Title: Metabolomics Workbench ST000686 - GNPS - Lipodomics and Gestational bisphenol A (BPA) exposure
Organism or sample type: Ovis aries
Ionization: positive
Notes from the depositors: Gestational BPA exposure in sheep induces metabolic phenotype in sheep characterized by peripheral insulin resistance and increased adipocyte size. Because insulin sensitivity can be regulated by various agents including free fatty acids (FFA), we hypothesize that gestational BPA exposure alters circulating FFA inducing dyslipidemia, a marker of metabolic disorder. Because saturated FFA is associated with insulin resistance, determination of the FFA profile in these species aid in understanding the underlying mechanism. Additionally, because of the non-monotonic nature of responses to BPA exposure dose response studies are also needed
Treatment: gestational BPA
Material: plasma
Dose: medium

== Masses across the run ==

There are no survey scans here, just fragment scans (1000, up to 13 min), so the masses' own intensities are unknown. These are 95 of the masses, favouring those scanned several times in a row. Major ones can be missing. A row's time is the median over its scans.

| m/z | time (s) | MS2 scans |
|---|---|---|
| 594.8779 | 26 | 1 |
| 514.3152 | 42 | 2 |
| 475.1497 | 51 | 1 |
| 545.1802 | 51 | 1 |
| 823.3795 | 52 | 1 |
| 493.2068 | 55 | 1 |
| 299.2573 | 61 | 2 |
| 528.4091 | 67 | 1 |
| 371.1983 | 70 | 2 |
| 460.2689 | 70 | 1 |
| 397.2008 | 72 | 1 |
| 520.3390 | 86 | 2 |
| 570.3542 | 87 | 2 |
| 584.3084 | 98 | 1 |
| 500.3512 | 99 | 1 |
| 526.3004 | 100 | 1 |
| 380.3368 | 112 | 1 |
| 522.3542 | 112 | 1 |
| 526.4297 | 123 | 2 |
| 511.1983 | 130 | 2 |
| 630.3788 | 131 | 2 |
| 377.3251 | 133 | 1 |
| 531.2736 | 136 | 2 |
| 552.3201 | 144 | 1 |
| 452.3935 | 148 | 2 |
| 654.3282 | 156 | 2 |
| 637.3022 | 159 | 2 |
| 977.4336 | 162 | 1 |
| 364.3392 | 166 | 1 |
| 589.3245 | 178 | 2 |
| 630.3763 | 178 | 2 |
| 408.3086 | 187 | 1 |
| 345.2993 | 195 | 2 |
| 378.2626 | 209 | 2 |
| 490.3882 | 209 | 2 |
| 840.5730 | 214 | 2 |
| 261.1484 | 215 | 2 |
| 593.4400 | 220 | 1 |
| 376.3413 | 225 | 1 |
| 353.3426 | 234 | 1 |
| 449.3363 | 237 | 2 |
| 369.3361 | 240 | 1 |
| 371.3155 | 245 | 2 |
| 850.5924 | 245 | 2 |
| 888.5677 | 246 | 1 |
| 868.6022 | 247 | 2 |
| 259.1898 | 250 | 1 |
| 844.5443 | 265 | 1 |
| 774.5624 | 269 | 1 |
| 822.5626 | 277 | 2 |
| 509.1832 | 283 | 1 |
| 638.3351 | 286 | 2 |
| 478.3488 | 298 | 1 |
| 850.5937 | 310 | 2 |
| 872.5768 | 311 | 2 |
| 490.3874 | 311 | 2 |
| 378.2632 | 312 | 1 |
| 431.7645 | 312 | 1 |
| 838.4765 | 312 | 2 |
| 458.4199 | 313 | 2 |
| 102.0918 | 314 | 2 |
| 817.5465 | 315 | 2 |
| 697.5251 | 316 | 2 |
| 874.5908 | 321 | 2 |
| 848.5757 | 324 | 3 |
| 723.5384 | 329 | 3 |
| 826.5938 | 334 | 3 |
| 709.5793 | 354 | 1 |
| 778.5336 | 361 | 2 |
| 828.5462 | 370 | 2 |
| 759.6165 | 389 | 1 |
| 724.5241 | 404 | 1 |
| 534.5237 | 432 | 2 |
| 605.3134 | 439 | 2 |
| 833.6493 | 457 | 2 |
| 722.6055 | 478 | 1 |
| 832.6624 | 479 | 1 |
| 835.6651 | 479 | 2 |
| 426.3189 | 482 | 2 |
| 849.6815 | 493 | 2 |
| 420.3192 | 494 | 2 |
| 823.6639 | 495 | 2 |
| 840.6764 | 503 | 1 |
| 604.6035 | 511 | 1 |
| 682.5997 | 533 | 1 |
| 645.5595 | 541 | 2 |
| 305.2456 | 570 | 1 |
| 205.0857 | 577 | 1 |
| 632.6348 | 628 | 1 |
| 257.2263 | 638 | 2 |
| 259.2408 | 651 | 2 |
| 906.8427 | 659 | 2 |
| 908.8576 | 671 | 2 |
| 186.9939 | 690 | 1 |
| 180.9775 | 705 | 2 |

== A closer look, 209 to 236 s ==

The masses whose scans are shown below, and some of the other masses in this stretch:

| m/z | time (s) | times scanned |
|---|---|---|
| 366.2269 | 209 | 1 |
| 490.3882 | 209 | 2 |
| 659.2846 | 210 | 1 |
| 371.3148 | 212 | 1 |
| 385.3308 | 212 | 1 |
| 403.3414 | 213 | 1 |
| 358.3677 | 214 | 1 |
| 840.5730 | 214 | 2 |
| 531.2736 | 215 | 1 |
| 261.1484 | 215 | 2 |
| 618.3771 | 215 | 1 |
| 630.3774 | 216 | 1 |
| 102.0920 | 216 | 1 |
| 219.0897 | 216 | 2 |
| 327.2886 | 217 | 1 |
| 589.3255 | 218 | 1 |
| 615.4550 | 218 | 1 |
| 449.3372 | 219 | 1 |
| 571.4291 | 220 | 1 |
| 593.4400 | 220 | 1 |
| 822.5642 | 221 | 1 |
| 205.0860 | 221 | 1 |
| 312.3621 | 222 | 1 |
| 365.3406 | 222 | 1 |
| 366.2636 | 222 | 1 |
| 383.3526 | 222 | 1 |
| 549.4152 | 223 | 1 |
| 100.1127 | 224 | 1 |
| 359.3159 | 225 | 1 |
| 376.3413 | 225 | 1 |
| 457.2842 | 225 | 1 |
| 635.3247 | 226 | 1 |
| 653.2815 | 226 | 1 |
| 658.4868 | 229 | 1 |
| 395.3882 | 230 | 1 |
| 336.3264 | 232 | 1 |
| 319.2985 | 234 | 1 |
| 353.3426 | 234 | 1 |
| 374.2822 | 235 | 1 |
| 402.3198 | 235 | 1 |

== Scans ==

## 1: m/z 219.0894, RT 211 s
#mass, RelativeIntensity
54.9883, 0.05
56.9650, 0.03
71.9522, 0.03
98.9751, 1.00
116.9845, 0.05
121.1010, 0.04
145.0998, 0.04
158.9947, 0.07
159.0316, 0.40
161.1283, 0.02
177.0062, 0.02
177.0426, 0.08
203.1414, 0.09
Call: Likely metal adduct ion. Estimated probability 0.71.

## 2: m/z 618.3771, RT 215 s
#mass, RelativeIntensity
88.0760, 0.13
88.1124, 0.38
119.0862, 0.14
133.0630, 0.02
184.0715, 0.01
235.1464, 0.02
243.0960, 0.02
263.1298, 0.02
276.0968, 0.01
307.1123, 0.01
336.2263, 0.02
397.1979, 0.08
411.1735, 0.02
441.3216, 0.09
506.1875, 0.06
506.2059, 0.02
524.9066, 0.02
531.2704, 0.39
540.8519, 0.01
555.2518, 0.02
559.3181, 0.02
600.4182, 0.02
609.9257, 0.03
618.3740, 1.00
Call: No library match. No formula scored well. Fragments with one fitting formula: 119.0862 C9H11+, 88.1124 C5H14N+, 88.0760 C4H10NO+.

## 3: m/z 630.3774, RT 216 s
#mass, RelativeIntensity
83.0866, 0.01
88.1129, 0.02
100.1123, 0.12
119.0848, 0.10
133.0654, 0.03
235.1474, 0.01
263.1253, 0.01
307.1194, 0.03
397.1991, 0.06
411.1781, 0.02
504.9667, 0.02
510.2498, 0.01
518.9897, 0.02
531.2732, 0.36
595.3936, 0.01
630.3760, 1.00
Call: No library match. Formula candidates: C39H52NO6+, score 0.19; C32H57NO9P+, score 0.19. Fragments with one fitting formula: 119.0848 C9H11+, 100.1123 C6H14N+.

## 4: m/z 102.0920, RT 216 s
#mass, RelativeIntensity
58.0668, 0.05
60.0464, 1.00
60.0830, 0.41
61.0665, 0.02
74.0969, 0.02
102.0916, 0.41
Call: Tentative composition C5H12NO+.

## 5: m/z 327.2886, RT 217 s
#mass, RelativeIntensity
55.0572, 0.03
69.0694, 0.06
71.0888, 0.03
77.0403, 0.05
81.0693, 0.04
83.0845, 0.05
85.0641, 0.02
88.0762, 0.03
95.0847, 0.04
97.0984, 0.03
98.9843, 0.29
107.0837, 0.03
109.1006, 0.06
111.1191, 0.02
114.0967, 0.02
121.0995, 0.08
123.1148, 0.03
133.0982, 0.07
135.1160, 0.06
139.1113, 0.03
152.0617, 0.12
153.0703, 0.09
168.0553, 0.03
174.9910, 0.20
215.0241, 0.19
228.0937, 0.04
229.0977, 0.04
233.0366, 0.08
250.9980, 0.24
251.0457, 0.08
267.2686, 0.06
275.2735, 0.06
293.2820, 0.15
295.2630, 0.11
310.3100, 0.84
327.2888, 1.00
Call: Tentative composition C20H39O3+. This spectrum alone may not be enough to confirm it.

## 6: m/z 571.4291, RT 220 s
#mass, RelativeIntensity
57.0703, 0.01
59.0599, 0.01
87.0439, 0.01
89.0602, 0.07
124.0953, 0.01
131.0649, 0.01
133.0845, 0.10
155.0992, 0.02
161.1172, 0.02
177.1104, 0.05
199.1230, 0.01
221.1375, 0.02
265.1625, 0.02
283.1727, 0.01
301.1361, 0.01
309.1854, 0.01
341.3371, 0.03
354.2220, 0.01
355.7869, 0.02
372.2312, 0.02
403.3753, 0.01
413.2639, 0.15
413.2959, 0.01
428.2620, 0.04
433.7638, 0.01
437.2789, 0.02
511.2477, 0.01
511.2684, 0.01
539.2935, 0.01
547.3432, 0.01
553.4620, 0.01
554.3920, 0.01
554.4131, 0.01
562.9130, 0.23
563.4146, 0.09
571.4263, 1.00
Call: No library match. No formula scored well. Fragments with one fitting formula: 161.1172 C8H17O3+, 89.0602 C4H9O2+, 59.0599 C2H7N2+.

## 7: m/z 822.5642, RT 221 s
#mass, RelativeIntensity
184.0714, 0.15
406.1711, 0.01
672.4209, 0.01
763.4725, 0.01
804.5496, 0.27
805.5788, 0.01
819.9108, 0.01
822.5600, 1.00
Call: Probably PC 38:6;O, C46H80NO9P, as [M+H]+. Estimated probability 0.82.
Peak formulas, by exact mass: 804.5496 C46H79NO8P+ loss of H2O; 822.5600 C46H81NO9P+ (precursor)

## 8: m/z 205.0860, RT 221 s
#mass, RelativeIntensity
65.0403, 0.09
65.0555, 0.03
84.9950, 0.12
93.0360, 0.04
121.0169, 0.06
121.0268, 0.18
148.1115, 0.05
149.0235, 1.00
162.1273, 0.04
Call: Likely Monobutyl phthalate, CCCCOC(=O)c1ccccc1C(=O)O (C12H14O4, [M+H-H2O]+). Estimated probability 0.74. Likely class: Benzene and substituted derivatives. A better scan would help confirm this.
Possible structures for C12H14O4 [M+H-H2O]+ (probability): 0.74 Monobutyl phthalate, CCCCOC(=O)c1ccccc1C(=O)O; 0.26 not listed
Peak formulas, by exact mass: 149.0235 C8H5O3+ (piece *C(=O)c1ccccc1C(=O)O)

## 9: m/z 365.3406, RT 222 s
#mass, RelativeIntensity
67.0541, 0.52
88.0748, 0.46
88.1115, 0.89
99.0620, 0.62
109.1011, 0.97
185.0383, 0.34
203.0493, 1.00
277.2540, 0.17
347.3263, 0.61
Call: Tentative composition C24H45O2+. This ion alone may not settle the call.

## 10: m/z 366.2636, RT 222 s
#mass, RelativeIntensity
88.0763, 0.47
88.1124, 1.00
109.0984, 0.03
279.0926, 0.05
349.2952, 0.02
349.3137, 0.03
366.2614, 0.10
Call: Tentative composition C21H36NO4+. Estimated probability 0.85.
Peak formulas, by exact mass: 88.0763 C4H10NO+; 88.1124 C5H14N+; 366.2614 C21H36NO4+ (precursor)

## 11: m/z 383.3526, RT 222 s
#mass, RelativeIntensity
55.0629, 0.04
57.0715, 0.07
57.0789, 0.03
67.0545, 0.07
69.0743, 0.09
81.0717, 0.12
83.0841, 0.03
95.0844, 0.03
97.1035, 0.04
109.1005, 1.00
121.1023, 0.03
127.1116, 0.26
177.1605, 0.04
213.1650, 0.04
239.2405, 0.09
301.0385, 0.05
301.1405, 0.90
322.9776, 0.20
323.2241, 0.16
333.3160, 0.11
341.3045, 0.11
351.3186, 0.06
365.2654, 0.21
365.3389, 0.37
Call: Tentative composition C24H47O3+. Estimated probability 0.81.
Possible structures for C24H46O3 [M+H]+ (probability): 0.04 CCC=CCC(O)CCOC(=O)CCCCCCCCCCCCCCC (in silico); 0.04 4-(oxolan-2-yl)butan-2-yl hexadecanoate, CCCCCCCCCCCCCCCC(=O)OC(C)CCC1CCCO1; 0.03 CCCCCCCCCCCCCCCC(=O)OC1CCC(C)OC1(C)C (in silico); 0.89 not listed
Peak formulas, by exact mass: 67.0545 C5H7+; 109.1005 C8H13+; 127.1116 C8H15O+; 333.3160 C23H41O+; 341.3045 C21H41O3+ loss of C3H6; 365.3389 C24H45O2+ loss of H2O

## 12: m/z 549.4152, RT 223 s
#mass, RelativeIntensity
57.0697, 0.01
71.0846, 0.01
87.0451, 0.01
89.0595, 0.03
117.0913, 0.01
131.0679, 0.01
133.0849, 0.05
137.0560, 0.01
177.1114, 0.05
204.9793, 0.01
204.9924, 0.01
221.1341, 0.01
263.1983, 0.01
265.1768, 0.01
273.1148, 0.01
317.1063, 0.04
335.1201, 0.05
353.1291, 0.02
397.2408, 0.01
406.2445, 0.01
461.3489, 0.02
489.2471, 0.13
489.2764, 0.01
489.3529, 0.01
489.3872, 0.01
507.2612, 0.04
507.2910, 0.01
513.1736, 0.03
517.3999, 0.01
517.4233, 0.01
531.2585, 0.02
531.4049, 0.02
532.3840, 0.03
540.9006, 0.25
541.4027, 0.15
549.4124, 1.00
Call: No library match. No formula scored well. Fragments with one fitting formula: 89.0595 C4H9O2+, 71.0846 C5H11+.

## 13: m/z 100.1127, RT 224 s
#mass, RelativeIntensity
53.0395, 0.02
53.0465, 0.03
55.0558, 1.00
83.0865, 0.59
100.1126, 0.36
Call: The ion is C6H14N+. Some main peaks are unassigned, so the spectrum may be mixed.

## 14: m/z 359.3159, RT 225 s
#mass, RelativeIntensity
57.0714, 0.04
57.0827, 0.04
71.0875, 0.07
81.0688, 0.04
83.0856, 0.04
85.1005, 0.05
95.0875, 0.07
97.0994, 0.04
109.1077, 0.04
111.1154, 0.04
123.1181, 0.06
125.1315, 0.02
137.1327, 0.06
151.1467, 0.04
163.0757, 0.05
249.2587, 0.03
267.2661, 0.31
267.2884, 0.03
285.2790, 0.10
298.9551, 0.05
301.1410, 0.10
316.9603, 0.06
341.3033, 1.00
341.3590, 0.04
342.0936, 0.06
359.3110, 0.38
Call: Probably MG 18:0, C21H42O4, as [M+H]+. Estimated probability 0.74.
Peak formulas, by exact mass: 81.0688 C6H9+; 85.1005 C6H13+; 137.1327 C10H17+; 151.1467 C11H19+; 267.2661 C18H35O+ loss of C3H8O3; 285.2790 C18H37O2+ loss of C3H6O2; 341.3033 C21H41O3+ loss of H2O; 359.3110 C21H43O4+ (precursor)

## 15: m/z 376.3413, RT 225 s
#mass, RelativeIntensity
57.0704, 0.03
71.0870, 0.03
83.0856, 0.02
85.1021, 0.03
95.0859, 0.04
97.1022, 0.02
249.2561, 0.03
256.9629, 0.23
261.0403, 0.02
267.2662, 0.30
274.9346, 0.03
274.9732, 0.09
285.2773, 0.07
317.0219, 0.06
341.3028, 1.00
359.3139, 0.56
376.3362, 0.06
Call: Appears at about the same time as scan 14, and together they fit one molecule, C21H42O4, as [M+H]+ there and [M+NH4]+ here. That would make the ion C21H46NO4+.
Peak formulas, by exact mass: 267.2662 C18H35O+; 285.2773 C18H37O2+ loss of C3H9NO2; 341.3028 C21H41O3+ loss of H2O + NH3; 359.3139 C21H43O4+ loss of NH3

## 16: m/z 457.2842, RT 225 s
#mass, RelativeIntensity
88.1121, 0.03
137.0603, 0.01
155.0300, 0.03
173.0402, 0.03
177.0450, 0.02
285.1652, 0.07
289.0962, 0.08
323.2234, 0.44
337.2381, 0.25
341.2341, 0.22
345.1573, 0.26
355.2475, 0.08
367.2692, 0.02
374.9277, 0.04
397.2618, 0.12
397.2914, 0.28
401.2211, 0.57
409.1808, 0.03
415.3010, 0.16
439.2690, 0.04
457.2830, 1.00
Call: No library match. No formula scored well. Neutral losses: C4H8 to 401.2211, C2H4O2 to 397.2618. Fragments with one fitting formula: 88.1121 C5H14N+.

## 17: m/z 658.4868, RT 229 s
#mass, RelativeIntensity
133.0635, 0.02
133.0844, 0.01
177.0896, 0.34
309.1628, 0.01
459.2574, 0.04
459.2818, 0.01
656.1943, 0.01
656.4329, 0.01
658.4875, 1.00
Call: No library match. Formula candidates: C36H68NO9+, score 0.24.

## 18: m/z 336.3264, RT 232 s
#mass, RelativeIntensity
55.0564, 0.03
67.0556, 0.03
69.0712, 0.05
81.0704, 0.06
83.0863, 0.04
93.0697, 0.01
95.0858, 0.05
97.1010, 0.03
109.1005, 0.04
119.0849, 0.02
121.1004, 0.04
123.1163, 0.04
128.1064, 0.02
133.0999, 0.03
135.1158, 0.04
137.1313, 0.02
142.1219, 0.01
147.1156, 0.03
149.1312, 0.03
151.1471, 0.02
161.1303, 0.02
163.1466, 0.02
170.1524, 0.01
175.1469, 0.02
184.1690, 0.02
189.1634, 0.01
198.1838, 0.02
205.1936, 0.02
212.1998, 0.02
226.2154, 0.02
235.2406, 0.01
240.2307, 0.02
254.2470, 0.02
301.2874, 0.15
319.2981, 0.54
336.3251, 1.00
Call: The ion is C22H42NO+. Estimated probability 0.99.
Peak formulas, by exact mass: 81.0704 C6H9+; 83.0863 C6H11+; 95.0858 C7H11+; 97.1010 C7H13+; 109.1005 C8H13+; 121.1004 C9H13+; 123.1163 C9H15+; 133.0999 C10H13+; 135.1158 C10H15+; 137.1313 C10H17+ loss of C12H25NO; 147.1156 C11H15+; 149.1312 C11H17+ loss of C11H25NO; 240.2307 C15H30NO+ loss of C7H12; 254.2470 C16H32NO+ loss of C6H10; 301.2874 C22H37+ loss of H2O + NH3; 319.2981 C22H39O+ loss of NH3; 336.3251 C22H42NO+ (precursor)

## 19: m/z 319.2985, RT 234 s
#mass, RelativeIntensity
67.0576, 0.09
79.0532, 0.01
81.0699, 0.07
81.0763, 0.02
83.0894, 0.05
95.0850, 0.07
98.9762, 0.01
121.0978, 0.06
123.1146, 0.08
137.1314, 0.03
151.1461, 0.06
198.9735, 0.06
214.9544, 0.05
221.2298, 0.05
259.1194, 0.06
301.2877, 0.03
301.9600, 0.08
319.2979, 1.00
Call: Tentative composition C22H39O+.

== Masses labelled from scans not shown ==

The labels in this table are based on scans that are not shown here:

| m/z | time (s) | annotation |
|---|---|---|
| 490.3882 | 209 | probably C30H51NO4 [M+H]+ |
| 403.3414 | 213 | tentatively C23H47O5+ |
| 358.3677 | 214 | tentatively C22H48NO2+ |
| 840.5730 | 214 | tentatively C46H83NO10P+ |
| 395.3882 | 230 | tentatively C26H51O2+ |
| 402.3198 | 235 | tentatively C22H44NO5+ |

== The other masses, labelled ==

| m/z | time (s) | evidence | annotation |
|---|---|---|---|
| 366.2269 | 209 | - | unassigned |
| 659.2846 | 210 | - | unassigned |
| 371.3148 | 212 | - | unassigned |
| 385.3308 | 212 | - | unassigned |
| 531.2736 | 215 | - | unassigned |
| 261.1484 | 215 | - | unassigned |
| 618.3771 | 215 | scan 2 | unassigned |
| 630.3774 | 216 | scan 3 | unassigned |
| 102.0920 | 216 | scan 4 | tentatively C5H12NO+ |
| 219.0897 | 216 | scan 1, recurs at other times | probably a metal adduct ion (perhaps background, or a peak's tail) |
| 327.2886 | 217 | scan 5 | tentatively C20H39O3+ |
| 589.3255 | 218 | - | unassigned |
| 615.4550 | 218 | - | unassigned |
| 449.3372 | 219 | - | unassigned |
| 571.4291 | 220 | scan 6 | unassigned |
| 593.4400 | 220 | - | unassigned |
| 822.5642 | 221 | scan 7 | likely PC 38:6;O, C46H80NO9P [M+H]+ |
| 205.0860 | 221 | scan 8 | likely Monobutyl phthalate, C12H14O4 [M+H-H2O]+, usually a lab contaminant |
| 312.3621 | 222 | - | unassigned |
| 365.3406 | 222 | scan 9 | tentatively C24H45O2+ |
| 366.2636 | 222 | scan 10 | tentatively C21H36NO4+ |
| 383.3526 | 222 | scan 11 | tentatively C24H47O3+ |
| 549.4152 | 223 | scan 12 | unassigned |
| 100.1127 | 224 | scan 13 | probably C6H14N+ (the spectrum may be mixed) |
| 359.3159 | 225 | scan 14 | likely MG 18:0, C21H42O4 [M+H]+ |
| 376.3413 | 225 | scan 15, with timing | probably [M+NH4]+ of the molecule that gives 359.3159 (likely MG 18:0) |
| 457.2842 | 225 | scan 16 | unassigned |
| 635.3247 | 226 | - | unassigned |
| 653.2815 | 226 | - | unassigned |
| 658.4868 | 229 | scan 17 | unassigned |
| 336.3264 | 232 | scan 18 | C22H42NO+ |
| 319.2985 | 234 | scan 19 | tentatively C22H39O+ |
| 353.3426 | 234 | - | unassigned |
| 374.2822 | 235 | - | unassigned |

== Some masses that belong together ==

- At 225 s, 2 masses probably come from one molecule, likely MG 18:0 (C21H42O4): 359.3159 [M+H]+ and 376.3413 [M+NH4]+.